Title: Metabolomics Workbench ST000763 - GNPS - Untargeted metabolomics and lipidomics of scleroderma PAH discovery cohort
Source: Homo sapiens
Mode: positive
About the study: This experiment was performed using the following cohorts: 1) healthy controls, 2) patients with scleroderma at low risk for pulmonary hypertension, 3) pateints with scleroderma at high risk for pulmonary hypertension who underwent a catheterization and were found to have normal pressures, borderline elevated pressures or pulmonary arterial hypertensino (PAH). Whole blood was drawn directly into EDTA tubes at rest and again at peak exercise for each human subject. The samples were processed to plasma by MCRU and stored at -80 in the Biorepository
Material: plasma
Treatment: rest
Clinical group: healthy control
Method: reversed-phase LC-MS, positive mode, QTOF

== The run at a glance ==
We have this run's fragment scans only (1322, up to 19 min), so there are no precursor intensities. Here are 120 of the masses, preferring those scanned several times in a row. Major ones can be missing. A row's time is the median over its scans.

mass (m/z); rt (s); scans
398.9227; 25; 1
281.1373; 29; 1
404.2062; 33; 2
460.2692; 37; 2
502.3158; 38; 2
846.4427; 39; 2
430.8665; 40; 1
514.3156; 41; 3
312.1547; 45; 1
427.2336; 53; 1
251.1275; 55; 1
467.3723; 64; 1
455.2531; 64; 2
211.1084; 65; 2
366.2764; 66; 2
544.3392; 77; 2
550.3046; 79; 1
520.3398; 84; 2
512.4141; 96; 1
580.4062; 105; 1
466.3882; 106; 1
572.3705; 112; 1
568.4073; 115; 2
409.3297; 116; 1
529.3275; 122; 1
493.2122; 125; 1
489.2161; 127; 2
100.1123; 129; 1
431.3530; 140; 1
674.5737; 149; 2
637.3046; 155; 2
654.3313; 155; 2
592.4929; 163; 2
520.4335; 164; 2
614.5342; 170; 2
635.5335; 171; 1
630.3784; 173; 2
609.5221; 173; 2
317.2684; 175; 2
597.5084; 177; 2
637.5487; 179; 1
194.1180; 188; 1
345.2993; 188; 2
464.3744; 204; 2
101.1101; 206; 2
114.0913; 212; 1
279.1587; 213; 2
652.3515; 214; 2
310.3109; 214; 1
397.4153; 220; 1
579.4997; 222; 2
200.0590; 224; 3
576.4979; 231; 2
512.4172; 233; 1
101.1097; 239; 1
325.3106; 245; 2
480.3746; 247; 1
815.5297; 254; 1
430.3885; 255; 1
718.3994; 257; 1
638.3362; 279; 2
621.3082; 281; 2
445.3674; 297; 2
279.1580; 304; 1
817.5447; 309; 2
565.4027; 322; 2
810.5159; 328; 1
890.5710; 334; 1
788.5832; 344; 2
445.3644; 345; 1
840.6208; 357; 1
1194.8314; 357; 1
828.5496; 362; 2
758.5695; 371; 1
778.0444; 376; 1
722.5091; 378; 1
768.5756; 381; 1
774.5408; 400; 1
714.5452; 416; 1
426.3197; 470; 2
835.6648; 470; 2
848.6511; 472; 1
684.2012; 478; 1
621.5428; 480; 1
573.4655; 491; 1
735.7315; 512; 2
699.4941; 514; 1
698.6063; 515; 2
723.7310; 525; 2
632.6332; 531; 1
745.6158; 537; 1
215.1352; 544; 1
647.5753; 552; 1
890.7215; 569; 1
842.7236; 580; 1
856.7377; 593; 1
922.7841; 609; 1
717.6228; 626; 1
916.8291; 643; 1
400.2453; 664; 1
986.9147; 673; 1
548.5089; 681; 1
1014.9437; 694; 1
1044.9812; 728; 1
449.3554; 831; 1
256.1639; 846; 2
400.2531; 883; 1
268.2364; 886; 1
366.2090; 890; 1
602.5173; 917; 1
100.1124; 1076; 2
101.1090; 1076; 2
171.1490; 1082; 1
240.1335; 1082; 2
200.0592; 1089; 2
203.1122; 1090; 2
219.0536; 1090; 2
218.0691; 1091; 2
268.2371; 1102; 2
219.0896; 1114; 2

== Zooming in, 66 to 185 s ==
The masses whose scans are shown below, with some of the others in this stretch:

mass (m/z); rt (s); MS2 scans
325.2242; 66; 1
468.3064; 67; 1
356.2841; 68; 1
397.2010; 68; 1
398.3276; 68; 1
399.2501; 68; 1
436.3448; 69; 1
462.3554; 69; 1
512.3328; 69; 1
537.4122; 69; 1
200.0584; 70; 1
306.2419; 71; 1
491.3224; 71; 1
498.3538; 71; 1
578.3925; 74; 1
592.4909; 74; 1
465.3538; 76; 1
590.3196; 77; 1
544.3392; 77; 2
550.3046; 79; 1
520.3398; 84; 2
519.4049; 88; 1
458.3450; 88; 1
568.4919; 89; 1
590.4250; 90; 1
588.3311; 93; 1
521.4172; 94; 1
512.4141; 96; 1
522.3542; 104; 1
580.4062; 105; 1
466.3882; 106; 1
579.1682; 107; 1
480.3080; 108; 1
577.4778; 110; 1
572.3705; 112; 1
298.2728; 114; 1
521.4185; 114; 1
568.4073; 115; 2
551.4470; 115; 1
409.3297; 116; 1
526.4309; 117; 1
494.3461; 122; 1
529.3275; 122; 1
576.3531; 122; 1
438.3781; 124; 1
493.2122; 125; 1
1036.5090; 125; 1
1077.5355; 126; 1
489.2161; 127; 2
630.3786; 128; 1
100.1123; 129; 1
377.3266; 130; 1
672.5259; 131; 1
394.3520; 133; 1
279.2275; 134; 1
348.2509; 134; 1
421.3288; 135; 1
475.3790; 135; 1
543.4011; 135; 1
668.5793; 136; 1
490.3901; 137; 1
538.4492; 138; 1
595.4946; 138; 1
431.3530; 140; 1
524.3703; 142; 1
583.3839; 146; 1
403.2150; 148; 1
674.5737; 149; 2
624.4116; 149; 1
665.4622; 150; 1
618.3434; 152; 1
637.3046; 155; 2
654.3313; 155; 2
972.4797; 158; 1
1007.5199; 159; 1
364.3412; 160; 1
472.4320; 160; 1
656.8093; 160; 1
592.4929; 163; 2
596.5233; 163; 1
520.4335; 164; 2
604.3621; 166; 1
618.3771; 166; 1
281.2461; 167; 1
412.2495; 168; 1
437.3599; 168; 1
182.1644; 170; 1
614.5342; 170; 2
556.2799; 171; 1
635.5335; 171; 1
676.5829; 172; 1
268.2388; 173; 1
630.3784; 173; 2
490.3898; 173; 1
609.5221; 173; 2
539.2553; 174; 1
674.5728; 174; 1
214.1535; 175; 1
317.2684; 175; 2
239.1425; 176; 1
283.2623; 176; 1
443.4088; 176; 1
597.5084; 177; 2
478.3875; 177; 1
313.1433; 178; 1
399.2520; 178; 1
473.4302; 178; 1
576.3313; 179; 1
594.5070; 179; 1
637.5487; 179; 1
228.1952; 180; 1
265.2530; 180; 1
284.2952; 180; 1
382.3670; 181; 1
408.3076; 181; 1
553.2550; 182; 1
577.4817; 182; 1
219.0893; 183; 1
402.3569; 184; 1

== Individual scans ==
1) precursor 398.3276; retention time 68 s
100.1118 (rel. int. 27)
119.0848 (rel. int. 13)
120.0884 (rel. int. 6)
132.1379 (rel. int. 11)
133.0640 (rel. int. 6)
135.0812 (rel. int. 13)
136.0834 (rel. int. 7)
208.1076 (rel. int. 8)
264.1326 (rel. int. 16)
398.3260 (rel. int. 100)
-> Best ion formula, uncertain: C23H44NO4+. Estimated probability 0.57.
Peak assignments: 398.3260 C23H44NO4+ precursor; 135.0812 C9H11O+; 133.0640 C9H9O+; 132.1379 C7H18NO+; 119.0848 C9H11+; 100.1118 C6H14N+

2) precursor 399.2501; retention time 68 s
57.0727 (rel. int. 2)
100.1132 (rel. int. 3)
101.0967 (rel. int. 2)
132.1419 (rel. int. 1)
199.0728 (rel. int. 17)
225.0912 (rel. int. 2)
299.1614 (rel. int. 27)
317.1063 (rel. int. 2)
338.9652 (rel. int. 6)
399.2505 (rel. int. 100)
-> [M+H]+ of C18H39O7P, probably Tri(butoxyethyl)phosphate, CCCCOCCOP(=O)(OCCOCCCC)OCCOCCCC. Estimated probability 0.74.
Peak assignments: 399.2505 C18H40O7P+ precursor; 299.1614 C12H28O6P+ (piece *OP(=O)(OCCOCCCC)OCCOCCCC); 199.0728 C6H16O5P+; 101.0967 C6H13O+ (piece *CCOCCCC)
Structure candidates for C18H39O7P [M+H]+, most likely first: Tri(butoxyethyl)phosphate, CCCCOCCOP(=O)(OCCOCCCC)OCCOCCCC, p=74%; not listed, p=26%

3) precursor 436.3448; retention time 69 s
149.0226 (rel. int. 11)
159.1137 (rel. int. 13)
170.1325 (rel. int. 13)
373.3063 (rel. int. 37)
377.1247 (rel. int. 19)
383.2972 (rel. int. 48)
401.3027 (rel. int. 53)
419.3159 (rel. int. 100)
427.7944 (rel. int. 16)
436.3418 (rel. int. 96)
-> Best ion formula, uncertain: C26H46NO4+. A better scan would help confirm this. Estimated probability 0.78.
Peak assignments: 436.3418 C26H46NO4+ precursor; 419.3159 C26H43O4+; 401.3027 C26H41O3+; 383.2972 C26H39O2+; 149.0226 C8H5O3+

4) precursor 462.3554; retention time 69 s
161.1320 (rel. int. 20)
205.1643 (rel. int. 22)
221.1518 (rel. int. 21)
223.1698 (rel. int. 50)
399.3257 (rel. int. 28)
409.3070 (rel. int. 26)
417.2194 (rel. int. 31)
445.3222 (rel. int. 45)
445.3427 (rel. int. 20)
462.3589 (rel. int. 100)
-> Best ion formula, uncertain: C28H48NO4+. A better scan would help confirm this.

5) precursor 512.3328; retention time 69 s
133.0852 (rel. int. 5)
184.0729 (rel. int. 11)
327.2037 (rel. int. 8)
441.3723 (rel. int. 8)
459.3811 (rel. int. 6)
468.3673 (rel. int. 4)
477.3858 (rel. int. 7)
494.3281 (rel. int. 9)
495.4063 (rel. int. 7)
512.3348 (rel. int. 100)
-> A weak lead: LPC 16:0;O, C24H50NO8P, [M+H]+.

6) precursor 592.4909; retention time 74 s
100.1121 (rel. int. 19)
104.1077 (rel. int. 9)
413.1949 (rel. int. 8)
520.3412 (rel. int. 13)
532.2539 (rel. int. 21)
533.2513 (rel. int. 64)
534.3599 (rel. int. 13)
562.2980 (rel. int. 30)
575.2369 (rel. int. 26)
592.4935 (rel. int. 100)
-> Small ions: 104.1077 C5H14NO+, 100.1121 C6H14N+.

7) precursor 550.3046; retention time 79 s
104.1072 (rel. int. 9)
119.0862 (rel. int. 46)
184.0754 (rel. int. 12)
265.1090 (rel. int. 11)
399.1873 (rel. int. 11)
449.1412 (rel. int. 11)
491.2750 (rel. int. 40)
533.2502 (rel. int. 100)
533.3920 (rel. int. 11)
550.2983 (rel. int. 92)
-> Small ions: 119.0862 C9H11+, 104.1072 C5H14NO+.

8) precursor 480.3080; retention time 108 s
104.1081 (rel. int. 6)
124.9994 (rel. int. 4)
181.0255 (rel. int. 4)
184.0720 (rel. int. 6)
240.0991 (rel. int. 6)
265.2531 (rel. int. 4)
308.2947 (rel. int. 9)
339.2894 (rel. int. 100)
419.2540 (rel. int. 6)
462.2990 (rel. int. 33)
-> Ion formula C23H47NO7P+; adduct and structure open. Estimated probability 1.00. Class: Glycerophospholipids.
Peak assignments: 462.2990 C23H45NO6P+; 419.2540 C21H40O6P+; 339.2894 C21H39O3+; 308.2947 C20H38NO+; 265.2531 C18H33O+; 240.0991 C8H19NO5P+; 184.0720 C5H15NO4P+; 181.0255 C5H10O5P+; 104.1081 C5H14NO+

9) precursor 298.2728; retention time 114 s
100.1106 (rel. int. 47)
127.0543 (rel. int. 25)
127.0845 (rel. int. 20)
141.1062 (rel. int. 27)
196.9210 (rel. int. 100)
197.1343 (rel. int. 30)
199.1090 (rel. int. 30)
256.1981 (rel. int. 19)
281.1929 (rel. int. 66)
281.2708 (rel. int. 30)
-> No annotation.

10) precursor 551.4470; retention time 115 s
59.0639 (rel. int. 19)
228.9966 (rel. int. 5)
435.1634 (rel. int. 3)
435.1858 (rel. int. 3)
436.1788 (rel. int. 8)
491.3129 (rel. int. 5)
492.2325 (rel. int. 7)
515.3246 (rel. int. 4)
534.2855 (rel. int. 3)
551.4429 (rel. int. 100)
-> Not annotated.

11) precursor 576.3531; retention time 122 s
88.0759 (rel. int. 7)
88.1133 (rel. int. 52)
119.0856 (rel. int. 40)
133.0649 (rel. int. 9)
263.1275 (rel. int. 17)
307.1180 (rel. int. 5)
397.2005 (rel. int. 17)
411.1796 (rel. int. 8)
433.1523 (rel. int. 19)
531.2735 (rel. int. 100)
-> Small ions: 119.0856 C9H11+, 88.1133 C5H14N+, 88.0759 C4H10NO+.

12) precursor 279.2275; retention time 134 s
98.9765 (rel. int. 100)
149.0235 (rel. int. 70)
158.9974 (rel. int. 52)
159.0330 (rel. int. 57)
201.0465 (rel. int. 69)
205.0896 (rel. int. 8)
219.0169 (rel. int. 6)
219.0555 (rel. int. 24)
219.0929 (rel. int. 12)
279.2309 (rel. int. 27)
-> Best ion formula, uncertain: C16H32NaO2+. This ion alone may not settle the call. Much of the strong signal is not assigned to this ion.

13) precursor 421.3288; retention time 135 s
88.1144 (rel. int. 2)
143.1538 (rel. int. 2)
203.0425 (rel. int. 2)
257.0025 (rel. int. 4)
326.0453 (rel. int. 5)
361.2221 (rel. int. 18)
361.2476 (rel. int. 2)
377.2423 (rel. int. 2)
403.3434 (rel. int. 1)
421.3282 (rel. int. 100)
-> Best ion formula, uncertain: C24H46NaO4+. This ion alone may not settle the call.

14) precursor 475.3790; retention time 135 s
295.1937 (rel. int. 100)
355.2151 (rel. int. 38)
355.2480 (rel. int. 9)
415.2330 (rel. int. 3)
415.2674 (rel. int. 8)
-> Best ion formula, uncertain: C28H52NaO4+. This ion alone may not settle the call. Much of the strong signal is not assigned to this ion.

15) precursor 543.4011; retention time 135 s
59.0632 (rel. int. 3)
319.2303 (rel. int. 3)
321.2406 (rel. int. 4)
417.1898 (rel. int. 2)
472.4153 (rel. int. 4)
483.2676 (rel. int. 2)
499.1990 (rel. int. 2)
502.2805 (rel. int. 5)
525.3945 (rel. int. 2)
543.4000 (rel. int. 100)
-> Best ion formula, uncertain: C32H56NaO5+. This ion alone may not settle the call.

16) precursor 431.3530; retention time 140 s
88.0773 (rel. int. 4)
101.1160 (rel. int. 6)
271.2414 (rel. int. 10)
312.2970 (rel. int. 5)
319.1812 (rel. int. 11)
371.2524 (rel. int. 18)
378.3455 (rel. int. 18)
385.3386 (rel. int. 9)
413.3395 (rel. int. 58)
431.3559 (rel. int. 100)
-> Best ion formula, uncertain: C28H47O3+. May be an in-source fragment. Estimated probability 0.70.
Peak assignments: 431.3559 C28H47O3+ precursor; 413.3395 C28H45O2+; 271.2414 C20H31+

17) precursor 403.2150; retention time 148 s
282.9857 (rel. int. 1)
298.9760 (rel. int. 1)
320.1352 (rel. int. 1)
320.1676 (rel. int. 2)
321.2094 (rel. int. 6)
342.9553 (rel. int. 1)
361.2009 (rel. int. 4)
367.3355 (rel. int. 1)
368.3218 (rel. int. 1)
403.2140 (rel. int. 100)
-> Unassigned.

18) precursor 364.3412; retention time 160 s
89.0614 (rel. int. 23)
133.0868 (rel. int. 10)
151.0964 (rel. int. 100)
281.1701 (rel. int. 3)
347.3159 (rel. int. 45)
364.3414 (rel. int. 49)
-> Likely 2-[2-(2-tetradecoxyethoxy)ethoxy]ethanol, CCCCCCCCCCCCCCOCCOCCOCCO or a close isomer (C20H42O4, [M+NH4]+). Estimated probability 0.72. Class: Organooxygen compounds.
Peak assignments: 364.3414 C20H46NO4+ precursor; 347.3159 C20H43O4+; 151.0964 C6H15O4+

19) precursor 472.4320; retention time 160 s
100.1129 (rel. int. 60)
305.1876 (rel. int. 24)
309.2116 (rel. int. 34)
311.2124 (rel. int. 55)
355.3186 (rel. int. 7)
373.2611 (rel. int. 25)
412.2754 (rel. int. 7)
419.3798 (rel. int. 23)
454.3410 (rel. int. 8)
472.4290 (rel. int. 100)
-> Small ions: 100.1129 C6H14N+.

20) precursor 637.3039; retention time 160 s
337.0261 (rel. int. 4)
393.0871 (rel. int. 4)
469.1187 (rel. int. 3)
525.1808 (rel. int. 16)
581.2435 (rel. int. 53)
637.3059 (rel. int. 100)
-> Best ion formula, uncertain: C33H51O8P2+. This ion alone may not settle the call. Estimated probability 0.73.
Peak assignments: 637.3059 C33H51O8P2+ precursor; 581.2435 C29H43O8P2+; 525.1808 C25H35O8P2+; 469.1187 C21H27O8P2+; 393.0871 C15H23O8P2+

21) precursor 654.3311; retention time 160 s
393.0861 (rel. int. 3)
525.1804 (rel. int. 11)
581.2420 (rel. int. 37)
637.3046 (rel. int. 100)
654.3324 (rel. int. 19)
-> Best ion formula, uncertain: C33H54NO8P2+. Estimated probability 0.51.
Peak assignments: 654.3324 C33H54NO8P2+ precursor; 637.3046 C33H51O8P2+; 581.2420 C29H43O8P2+; 525.1804 C25H35O8P2+
Structure candidates for C33H50O8P2 [M+NH4]+, most likely first: CC(C)(C)c1ccc(OP2(=O)OCC3(CO2)COP(=O)(Oc2ccc(C(C)(C)C)cc2C(C)(C)C)OC3)c(C(C)(C)C)c1, p=38%; not listed, p=62%

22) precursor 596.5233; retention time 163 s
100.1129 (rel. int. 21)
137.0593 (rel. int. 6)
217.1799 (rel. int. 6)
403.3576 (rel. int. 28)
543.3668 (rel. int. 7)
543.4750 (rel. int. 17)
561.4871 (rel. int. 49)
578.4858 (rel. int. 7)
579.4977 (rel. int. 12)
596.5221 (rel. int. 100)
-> Best ion formula, uncertain: C36H70NO5+. This ion alone may not settle the call. Estimated probability 0.62.
Peak assignments: 596.5221 C36H70NO5+ precursor; 579.4977 C36H67O5+; 561.4871 C36H65O4+; 543.4750 C36H63O3+; 217.1799 C12H25O3+; 137.0593 C8H9O2+

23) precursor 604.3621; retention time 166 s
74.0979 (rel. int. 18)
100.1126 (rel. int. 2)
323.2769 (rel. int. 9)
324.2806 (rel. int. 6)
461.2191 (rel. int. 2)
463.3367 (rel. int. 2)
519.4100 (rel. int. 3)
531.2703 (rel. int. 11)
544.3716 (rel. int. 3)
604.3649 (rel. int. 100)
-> Small ions: 100.1126 C6H14N+, 74.0979 C4H12N+.

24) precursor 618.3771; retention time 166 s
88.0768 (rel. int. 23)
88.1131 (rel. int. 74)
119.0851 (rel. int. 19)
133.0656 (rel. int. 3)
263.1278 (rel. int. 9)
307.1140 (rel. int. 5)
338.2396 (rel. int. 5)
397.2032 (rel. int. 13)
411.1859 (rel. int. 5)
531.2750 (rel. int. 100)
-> Small ions: 88.1131 C5H14N+, 88.0768 C4H10NO+.

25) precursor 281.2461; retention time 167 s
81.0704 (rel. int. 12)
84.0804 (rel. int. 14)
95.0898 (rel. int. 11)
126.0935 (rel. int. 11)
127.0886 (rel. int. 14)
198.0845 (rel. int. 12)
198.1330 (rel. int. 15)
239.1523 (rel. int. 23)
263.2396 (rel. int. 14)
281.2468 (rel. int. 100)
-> Small ions: 81.0704 C6H9+.

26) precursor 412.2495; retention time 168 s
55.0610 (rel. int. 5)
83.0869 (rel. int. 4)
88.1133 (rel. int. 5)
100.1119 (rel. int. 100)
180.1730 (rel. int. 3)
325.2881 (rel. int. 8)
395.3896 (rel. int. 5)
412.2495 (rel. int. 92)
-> Small ions: 100.1119 C6H14N+, 88.1133 C5H14N+. Tentative formulas, best first: C25H34NO4+ 0.29.

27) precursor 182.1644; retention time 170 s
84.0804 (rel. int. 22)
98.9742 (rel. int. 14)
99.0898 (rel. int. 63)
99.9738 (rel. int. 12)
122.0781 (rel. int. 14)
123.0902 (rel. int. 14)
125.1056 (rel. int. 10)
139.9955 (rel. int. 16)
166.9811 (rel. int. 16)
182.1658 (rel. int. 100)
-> Mass differences fit C3H9N to 123.0902. Small ions: 84.0804 C5H10N+. Commonly read as 84.0804 (lysine or pipecolate immonium), though other structures fit.

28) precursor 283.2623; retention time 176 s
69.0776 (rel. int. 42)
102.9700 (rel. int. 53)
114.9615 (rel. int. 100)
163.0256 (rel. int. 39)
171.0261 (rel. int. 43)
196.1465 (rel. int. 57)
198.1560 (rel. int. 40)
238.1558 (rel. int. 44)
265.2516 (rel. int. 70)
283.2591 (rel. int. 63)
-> Mass differences fit H2O to 265.2516.

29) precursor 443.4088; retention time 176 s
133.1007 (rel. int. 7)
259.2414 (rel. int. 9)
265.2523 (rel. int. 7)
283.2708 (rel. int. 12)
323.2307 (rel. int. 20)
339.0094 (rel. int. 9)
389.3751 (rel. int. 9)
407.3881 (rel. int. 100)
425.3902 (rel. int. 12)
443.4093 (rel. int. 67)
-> Best ion formula, uncertain: C27H55O4+. Estimated probability 0.80.
Peak assignments: 443.4093 C27H55O4+ precursor; 407.3881 C27H51O2+; 389.3751 C27H49O+; 133.1007 C10H13+
Structure candidates for C27H54O4 [M+H]+, most likely first: 2,27-dihydroxyheptacosanoic acid, O=C(O)C(O)CCCCCCCCCCCCCCCCCCCCCCCCCO, p=15%; cycloheptacosane-1,1,2,2-tetrol, OC1(O)CCCCCCCCCCCCCCCCCCCCCCCCCC1(O)O, p=10%; 18,21-dihydroxyheptacosanoic acid, CCCCCCC(O)CCC(O)CCCCCCCCCCCCCCCCC(=O)O, p=6%; 10,13-dihydroxyheptacosanoic acid, CCCCCCCCCCCCCCC(O)CCC(O)CCCCCCCCC(=O)O, p=6%; not listed, p=63%

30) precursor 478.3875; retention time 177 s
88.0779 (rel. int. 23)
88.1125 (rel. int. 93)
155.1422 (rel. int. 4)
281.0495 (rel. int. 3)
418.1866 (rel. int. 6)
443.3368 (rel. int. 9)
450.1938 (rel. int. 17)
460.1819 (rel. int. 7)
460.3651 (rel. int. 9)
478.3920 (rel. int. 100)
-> Best ion formula, uncertain: C29H52NO4+. Estimated probability 0.86. Class: Steroids and steroid derivatives. A better scan would help confirm this.
Peak assignments: 478.3920 C29H52NO4+ precursor; 155.1422 C10H19O+; 88.1125 C5H14N+

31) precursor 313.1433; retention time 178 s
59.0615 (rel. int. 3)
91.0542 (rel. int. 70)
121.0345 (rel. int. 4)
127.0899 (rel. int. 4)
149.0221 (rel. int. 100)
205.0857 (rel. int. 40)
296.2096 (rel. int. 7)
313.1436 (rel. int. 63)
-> Likely Benzyl butyl phthalate, CCCCOC(=O)c1ccccc1C(=O)OCc1ccccc1 or a close isomer (C19H20O4, [M+H]+). Estimated probability 0.80. Class: Benzene and substituted derivatives.
Peak assignments: 313.1436 C19H21O4+ precursor; 205.0857 C12H13O3+; 149.0221 C8H5O3+; 91.0542 C7H7+
Structure candidates for C19H20O4 [M+H]+, most likely first: Benzyl butyl phthalate, CCCCOC(=O)c1ccccc1C(=O)OCc1ccccc1, p=44%; not listed, p=56%

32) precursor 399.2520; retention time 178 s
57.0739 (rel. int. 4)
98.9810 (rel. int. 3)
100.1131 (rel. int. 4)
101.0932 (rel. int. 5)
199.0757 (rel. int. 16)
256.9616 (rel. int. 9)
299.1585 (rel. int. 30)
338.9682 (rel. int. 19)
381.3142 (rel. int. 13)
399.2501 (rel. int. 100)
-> Ion formula C18H40O7P+; adduct and structure open. A better scan would help confirm this.

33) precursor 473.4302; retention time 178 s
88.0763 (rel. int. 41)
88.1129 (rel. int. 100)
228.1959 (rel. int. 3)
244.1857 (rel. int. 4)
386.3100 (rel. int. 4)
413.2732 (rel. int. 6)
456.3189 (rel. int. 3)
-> Tentative formulas, best first: C27H57N2O4+ 0.57. Assuming C27H57N2O4+: fragment formulas: 88.1129 C5H14N+, 88.0763 C4H10NO+.

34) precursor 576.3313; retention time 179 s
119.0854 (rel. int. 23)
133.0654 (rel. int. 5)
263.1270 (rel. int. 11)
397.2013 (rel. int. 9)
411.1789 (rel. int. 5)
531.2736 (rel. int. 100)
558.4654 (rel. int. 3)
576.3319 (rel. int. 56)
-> Mass differences fit C2H7N to 531.2736. Small ions: 119.0854 C9H11+. Tentative formulas, best first: C28H51NO9P+ 0.17.

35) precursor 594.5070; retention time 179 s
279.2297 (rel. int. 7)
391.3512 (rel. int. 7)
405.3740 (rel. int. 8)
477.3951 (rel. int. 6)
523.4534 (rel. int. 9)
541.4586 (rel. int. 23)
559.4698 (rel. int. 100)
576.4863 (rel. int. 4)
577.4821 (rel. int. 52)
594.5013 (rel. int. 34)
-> C36H68NO5+; most likely C36H64O5 as [M+NH4]+. No structure assigned. Estimated probability 0.86.
Peak assignments: 577.4821 C36H65O5+; 559.4698 C36H63O4+; 541.4586 C36H61O3+; 523.4534 C36H59O2+; 477.3951 C30H53O4+; 405.3740 C27H49O2+

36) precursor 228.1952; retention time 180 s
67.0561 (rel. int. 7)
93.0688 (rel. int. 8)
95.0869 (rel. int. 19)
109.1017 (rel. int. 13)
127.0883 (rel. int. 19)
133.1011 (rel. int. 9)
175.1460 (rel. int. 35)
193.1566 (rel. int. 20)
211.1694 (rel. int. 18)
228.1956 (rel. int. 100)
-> Ion formula C13H26NO2+; adduct and structure open.

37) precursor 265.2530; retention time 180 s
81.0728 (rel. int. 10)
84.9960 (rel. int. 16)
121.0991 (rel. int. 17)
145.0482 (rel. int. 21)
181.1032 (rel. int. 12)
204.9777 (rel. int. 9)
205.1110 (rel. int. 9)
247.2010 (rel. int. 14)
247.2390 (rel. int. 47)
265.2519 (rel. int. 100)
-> Unknown.

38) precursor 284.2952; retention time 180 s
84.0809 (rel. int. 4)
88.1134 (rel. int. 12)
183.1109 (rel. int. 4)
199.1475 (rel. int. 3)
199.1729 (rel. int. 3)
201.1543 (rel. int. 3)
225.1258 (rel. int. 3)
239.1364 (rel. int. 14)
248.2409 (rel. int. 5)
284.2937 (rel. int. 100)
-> Best ion formula, uncertain: C18H38NO+.

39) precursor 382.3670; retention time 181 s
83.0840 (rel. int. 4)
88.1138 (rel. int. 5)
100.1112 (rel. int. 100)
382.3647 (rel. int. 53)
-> Best ion formula, uncertain: C24H48NO2+. A better scan would help confirm this. Estimated probability 0.73.
Peak assignments: 382.3647 C24H48NO2+ precursor; 100.1112 C6H14N+

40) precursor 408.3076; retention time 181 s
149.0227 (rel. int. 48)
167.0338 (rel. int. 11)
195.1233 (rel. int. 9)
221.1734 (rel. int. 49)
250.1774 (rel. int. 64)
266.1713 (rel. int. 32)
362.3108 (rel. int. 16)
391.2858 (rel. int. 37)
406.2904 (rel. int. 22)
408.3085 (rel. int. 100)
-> C24H42NO4+; most likely C24H38O4 as [M+NH4]+. No structure assigned. Estimated probability 0.79. Class: Benzene and substituted derivatives. A better scan would help confirm this.
Peak assignments: 408.3085 C24H42NO4+ precursor; 391.2858 C24H39O4+; 221.1734 C11H25O4+; 167.0338 C8H7O4+; 149.0227 C8H5O3+

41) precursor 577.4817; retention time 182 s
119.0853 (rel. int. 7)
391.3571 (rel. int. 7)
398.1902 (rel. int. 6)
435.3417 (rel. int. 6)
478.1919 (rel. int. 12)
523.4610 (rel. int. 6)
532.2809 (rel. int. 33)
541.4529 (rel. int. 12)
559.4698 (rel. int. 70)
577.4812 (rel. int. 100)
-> Appears at about the same time as scan 35, and the two masses fit one molecule, C36H64O5, as [M+NH4]+ there and [M+H]+ here. So this ion is probably C36H65O5+.
Peak assignments: 577.4812 C36H65O5+ precursor; 559.4698 C36H63O4+; 391.3571 C26H47O2+; 119.0853 C9H11+

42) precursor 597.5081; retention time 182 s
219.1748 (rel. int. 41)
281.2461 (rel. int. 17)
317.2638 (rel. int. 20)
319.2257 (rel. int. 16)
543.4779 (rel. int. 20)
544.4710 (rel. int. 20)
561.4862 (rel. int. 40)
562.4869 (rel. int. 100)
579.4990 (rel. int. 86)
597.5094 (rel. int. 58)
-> Best ion formula, uncertain: C36H69O6+. The call may need more than this one scan. Estimated probability 0.51.
Peak assignments: 597.5094 C36H69O6+ precursor; 579.4990 C36H67O5+; 561.4862 C36H65O4+; 543.4779 C36H63O3+; 319.2257 C20H31O3+; 281.2461 C18H33O2+; 219.1748 C15H23O+

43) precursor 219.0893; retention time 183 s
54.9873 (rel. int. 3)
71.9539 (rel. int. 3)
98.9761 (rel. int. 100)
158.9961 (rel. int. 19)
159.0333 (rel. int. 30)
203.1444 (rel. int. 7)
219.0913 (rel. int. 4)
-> Reads as metal adduct ion. Estimated probability 0.71.

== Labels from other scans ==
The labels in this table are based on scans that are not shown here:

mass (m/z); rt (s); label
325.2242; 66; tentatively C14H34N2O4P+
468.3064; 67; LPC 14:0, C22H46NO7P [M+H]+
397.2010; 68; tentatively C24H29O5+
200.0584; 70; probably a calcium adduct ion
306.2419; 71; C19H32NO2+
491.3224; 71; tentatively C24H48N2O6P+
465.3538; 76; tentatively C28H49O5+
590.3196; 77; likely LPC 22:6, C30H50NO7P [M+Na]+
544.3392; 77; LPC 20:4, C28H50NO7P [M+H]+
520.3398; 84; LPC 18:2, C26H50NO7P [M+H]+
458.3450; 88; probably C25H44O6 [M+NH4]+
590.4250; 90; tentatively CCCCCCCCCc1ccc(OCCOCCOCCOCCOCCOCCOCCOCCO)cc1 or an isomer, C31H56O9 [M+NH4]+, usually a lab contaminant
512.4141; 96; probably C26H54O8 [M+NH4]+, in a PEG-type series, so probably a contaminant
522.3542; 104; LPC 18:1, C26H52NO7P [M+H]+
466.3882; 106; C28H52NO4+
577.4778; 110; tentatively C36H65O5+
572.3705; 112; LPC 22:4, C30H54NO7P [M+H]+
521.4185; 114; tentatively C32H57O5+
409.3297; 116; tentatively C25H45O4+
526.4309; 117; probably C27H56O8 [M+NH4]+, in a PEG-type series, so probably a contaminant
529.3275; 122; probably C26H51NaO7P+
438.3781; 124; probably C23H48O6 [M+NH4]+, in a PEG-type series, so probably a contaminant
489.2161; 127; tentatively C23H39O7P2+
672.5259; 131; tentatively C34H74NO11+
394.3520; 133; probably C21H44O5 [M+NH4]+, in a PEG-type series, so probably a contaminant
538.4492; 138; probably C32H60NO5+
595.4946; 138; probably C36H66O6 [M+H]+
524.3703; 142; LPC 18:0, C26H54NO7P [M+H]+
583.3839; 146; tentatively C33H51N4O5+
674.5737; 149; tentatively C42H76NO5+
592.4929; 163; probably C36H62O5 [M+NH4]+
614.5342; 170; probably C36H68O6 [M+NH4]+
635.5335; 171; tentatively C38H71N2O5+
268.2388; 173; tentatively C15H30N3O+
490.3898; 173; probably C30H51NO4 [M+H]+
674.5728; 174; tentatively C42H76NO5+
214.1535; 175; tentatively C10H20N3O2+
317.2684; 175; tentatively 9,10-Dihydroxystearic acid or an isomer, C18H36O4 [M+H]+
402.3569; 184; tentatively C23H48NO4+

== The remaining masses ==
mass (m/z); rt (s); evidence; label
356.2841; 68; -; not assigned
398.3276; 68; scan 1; tentatively C23H44NO4+
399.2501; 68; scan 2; likely Tri(butoxyethyl)phosphate, C18H39O7P [M+H]+, usually a lab contaminant
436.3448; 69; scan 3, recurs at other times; tentatively C26H46NO4+ (perhaps background, or a peak's tail)
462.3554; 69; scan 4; tentatively C28H48NO4+
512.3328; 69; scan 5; tentatively LPC 16:0;O, C24H50NO8P [M+H]+
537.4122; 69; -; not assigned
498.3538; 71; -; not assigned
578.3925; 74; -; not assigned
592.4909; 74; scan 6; not assigned
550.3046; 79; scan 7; not assigned
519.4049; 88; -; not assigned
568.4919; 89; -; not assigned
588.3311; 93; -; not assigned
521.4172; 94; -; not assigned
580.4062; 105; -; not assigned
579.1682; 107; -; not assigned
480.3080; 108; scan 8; C23H47NO7P+
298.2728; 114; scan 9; not assigned
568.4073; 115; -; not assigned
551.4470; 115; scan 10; not assigned
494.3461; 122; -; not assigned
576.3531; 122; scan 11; not assigned
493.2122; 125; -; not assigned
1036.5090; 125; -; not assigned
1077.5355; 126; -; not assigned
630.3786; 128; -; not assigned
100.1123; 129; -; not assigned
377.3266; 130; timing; probably [M+H]+ of the molecule that gives 394.3520 (C21H44O5), in a PEG-type series, so probably a contaminant
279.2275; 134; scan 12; tentatively C16H32NaO2+ (the spectrum may be mixed)
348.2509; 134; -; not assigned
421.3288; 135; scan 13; tentatively C24H46NaO4+
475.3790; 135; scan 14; tentatively C28H52NaO4+ (the spectrum may be mixed)
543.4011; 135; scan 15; tentatively C32H56NaO5+
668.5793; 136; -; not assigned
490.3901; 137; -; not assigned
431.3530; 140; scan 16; tentatively C28H47O3+
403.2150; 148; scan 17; not assigned
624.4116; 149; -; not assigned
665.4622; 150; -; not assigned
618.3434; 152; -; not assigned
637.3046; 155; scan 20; tentatively C33H51O8P2+
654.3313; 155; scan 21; tentatively C33H54NO8P2+
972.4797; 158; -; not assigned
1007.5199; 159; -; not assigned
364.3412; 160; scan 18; likely 2-[2-(2-tetradecoxyethoxy)ethoxy]ethanol or an isomer, C20H42O4 [M+NH4]+, usually a lab contaminant
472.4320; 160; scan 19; not assigned
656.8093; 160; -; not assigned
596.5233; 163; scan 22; tentatively C36H70NO5+
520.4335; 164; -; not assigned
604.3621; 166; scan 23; not assigned
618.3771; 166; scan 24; not assigned
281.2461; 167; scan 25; not assigned
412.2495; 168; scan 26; not assigned
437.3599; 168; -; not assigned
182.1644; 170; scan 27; not assigned
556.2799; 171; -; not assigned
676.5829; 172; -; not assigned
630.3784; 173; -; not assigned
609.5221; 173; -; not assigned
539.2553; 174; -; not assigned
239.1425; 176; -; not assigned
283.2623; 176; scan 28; not assigned
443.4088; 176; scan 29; tentatively C27H55O4+
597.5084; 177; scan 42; tentatively C36H69O6+
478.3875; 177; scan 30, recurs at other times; tentatively C29H52NO4+ (perhaps background, or a peak's tail)
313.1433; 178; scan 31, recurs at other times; likely Benzyl butyl phthalate or an isomer, C19H20O4 [M+H]+, usually a lab contaminant (perhaps background, or a peak's tail)
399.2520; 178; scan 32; probably C18H40O7P+
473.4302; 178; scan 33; not assigned
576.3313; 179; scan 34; not assigned
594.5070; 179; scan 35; probably C36H64O5 [M+NH4]+
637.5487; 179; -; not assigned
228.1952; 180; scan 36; probably C13H26NO2+
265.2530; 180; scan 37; not assigned
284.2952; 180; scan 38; tentatively C18H38NO+
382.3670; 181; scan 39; tentatively C24H48NO2+
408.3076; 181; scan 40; probably C24H38O4 [M+NH4]+
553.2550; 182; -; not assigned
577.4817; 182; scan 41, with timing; probably [M+H]+ of the molecule that gives 594.5070 (C36H64O5)
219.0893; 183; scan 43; probably a metal adduct ion

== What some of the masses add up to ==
- At 133 s, 2 masses probably come from one molecule, C21H44O5, in a PEG-type series, so probably a contaminant: 394.3520 [M+NH4]+ and 377.3266 [M+H]+.
- At 179 s, 2 masses probably come from one molecule, C36H64O5: 594.5070 [M+NH4]+ and 577.4817 [M+H]+.